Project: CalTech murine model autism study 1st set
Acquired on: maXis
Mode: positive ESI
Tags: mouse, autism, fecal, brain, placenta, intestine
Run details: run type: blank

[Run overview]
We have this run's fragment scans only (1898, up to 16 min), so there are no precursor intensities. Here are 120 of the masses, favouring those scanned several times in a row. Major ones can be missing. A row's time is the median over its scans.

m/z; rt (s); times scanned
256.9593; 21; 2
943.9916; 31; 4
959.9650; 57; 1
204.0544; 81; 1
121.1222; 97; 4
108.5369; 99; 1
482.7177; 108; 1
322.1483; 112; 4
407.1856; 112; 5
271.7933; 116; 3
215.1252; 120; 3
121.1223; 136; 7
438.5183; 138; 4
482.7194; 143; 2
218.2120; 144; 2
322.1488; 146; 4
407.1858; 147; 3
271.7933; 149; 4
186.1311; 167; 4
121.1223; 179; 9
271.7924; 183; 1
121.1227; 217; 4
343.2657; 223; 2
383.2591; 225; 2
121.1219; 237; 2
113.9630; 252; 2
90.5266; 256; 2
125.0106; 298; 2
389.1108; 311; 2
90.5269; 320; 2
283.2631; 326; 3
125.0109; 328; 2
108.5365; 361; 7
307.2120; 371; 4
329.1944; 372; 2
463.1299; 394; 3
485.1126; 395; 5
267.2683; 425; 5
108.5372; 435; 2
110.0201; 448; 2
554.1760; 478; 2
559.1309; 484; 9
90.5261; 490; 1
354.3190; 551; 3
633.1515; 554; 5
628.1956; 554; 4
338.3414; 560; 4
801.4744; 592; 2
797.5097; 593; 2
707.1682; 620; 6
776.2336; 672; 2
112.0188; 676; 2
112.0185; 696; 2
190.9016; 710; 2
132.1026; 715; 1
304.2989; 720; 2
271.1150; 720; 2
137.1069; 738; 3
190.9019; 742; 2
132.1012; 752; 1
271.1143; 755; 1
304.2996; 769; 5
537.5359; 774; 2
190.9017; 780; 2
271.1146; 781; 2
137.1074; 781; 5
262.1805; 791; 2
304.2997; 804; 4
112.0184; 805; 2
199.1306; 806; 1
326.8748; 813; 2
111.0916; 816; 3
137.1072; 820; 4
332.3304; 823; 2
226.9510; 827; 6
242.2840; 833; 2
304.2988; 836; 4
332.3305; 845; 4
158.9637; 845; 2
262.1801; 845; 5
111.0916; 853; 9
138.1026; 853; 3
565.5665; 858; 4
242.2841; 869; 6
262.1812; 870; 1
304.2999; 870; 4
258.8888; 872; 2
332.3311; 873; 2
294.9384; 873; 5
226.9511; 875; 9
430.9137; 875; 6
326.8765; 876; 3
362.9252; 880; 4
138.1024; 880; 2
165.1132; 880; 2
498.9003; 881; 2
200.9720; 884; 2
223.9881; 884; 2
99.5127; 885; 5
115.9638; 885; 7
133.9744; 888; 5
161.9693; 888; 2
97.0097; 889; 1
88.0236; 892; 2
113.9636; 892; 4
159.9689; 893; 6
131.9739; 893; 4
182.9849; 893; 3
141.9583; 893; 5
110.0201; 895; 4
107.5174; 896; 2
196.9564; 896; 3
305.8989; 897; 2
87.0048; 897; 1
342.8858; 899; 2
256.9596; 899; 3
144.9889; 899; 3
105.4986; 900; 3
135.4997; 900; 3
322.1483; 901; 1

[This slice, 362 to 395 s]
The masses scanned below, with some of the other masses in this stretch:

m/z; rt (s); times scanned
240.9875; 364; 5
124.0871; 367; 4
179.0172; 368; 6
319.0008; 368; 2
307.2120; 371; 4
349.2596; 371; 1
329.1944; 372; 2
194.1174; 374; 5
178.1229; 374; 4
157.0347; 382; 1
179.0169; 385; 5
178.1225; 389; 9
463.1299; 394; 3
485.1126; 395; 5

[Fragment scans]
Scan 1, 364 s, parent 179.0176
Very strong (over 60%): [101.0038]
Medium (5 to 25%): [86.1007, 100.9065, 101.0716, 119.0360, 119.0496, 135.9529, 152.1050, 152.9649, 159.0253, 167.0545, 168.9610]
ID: Best ion formula, uncertain: C4H12NaO2S2+. A better scan would help confirm this.
Peak formulas, by exact mass: 101.0038 C2H6NaOS+ loss of C2H6OS

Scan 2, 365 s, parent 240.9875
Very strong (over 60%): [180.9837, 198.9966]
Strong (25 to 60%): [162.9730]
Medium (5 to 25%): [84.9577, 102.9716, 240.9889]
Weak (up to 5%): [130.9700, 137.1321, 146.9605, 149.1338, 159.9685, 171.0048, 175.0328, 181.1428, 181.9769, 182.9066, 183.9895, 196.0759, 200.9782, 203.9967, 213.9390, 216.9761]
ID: Likely inorganic or metal-containing ion.

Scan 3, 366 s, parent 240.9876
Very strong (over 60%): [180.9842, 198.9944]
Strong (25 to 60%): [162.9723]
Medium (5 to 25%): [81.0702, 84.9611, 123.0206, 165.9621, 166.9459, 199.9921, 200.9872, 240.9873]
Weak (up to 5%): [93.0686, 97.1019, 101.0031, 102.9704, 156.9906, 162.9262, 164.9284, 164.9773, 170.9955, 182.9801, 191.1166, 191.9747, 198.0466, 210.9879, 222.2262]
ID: Likely inorganic or metal-containing ion.

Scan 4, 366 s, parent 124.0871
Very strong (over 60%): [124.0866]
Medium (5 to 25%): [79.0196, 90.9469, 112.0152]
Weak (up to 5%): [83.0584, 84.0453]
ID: Best ion formula, uncertain: C6H10N3+. A better scan would help confirm this.

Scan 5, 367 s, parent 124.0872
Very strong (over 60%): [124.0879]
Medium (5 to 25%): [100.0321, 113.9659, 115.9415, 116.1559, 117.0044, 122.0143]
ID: Best ion formula, uncertain: C6H10N3+. A better scan would help confirm this.

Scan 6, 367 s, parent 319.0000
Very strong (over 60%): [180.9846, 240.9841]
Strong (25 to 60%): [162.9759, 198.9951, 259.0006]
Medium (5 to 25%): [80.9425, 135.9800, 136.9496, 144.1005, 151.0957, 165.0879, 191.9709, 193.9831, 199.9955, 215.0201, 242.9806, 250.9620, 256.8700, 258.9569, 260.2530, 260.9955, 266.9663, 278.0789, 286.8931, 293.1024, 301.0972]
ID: Likely iron adduct ion: FeC6H17NO8S+.

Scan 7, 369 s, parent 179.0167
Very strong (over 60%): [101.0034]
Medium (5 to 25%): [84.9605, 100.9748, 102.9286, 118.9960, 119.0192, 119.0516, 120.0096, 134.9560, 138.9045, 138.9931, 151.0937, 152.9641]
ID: Best ion formula, uncertain: C4H12NaO2S2+. A better scan would help confirm this.
Peak formulas, by exact mass: 101.0034 C2H6NaOS+ loss of C2H6OS

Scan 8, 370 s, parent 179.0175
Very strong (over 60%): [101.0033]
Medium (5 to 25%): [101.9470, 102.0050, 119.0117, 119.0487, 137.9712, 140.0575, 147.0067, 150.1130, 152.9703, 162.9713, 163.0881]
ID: Best ion formula, uncertain: C4H12NaO2S2+. A better scan would help confirm this.

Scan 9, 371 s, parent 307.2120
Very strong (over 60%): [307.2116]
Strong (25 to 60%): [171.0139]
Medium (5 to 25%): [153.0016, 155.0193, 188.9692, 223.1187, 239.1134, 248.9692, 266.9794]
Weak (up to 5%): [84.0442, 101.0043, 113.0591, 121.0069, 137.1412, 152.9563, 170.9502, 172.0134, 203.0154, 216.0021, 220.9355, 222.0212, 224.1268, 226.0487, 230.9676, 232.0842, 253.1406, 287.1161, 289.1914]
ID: Low-mass fragments fit 84.0442 C4H6NO+. Formula: undetermined. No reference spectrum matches.

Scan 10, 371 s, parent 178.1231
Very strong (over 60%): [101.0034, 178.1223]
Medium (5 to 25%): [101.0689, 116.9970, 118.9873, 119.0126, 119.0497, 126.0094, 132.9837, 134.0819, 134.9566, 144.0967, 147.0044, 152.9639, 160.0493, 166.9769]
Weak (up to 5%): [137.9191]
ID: Best ion formula, uncertain: C11H16NO+. A better scan would help confirm this.

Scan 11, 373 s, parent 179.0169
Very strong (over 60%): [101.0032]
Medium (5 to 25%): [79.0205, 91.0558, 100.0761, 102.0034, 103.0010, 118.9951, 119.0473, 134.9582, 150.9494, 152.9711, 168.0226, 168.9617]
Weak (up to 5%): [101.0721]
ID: Best ion formula, uncertain: C4H12NaO2S2+. Another ion of the same compound would help confirm this.
Peak formulas, by exact mass: 101.0032 C2H6NaOS+ loss of C2H6OS; 79.0205 C2H7OS+ loss of C2H5NaOS

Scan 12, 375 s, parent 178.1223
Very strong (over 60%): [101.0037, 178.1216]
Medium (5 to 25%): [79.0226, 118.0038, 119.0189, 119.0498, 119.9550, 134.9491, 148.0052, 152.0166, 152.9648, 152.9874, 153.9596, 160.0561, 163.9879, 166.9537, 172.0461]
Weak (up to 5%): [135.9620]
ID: Best ion formula, uncertain: C11H16NO+.

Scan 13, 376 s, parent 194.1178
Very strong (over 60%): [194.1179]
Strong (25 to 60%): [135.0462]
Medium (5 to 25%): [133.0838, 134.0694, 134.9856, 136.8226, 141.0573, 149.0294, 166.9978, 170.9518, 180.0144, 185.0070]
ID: Best ion formula, uncertain: C11H16NO2+. A better scan would help confirm this.

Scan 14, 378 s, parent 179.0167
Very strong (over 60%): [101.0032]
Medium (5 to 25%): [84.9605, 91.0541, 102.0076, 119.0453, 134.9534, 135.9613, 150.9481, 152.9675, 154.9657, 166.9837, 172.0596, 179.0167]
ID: Best ion formula, uncertain: C4H12NaO2S2+. Another ion of the same compound would help confirm this.
Peak formulas, by exact mass: 179.0167 precursor; 134.9534 CH4NaO2S2+ loss of C3H8; 101.0032 C2H6NaOS+ loss of C2H6OS

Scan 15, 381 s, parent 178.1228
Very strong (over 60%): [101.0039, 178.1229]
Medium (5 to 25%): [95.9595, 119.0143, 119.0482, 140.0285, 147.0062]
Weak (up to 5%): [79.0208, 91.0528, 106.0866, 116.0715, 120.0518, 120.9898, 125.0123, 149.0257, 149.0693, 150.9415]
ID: Ion formula C11H16NO+; adduct and structure open. A better scan would help confirm this.

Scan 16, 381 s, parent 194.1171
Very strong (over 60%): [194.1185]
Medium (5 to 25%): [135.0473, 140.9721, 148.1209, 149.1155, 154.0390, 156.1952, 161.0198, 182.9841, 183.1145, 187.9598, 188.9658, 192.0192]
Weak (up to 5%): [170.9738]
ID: Best ion formula, uncertain: C11H16NO2+. A better scan would help confirm this.

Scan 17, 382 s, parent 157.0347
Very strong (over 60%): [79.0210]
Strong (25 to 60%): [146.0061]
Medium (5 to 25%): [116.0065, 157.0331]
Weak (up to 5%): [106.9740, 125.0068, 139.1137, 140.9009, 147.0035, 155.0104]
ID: Best ion formula, uncertain: C4H13O2S2+.
Peak formulas, by exact mass: 157.0331 precursor; 79.0210 C2H7OS+ loss of C2H6OS

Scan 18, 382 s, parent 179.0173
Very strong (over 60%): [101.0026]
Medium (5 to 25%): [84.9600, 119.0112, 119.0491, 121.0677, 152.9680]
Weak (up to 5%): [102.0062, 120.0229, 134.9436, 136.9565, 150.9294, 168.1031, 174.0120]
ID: Ion formula C4H12NaO2S2+; adduct and structure open. A better scan would help confirm this.
Peak formulas, by exact mass: 101.0026 C2H6NaOS+ loss of C2H6OS

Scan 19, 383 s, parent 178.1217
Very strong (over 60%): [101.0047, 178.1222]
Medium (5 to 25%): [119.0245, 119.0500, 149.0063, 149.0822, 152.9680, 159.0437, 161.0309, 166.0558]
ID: Best ion formula, uncertain: C11H16NO+. A better scan would help confirm this. Some main peaks are unassigned, so the spectrum may be mixed.

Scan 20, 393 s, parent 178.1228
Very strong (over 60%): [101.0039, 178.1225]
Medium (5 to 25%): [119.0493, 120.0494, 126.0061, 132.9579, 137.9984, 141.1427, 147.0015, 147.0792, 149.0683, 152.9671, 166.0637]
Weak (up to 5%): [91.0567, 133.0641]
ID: Best ion formula, uncertain: C11H16NO+. A better scan would help confirm this. Some main peaks are unassigned, so the spectrum may be mixed.

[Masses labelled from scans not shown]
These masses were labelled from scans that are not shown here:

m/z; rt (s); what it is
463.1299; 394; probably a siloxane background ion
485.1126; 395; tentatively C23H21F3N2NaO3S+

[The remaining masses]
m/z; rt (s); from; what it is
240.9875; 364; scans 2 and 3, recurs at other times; probably an inorganic or metal-containing ion (perhaps background, or a peak's tail)
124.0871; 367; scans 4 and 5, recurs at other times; tentatively C6H10N3+ (perhaps background, or a peak's tail)
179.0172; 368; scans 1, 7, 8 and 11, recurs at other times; tentatively C4H12NaO2S2+ (perhaps background, or a peak's tail)
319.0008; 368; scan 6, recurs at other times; probably an iron adduct ion (perhaps background, or a peak's tail)
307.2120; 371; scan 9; unassigned
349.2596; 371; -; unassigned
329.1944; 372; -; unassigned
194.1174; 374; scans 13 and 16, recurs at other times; tentatively C11H16NO2+ (perhaps background, or a peak's tail)
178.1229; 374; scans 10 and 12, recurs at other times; tentatively C11H16NO+ (perhaps background, or a peak's tail)
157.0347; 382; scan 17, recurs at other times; tentatively C4H13O2S2+ (perhaps background, or a peak's tail)
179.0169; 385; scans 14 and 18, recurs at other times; tentatively C4H12NaO2S2+ (perhaps background, or a peak's tail)
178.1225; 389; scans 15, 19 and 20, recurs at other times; probably C11H16NO+ (perhaps background, or a peak's tail)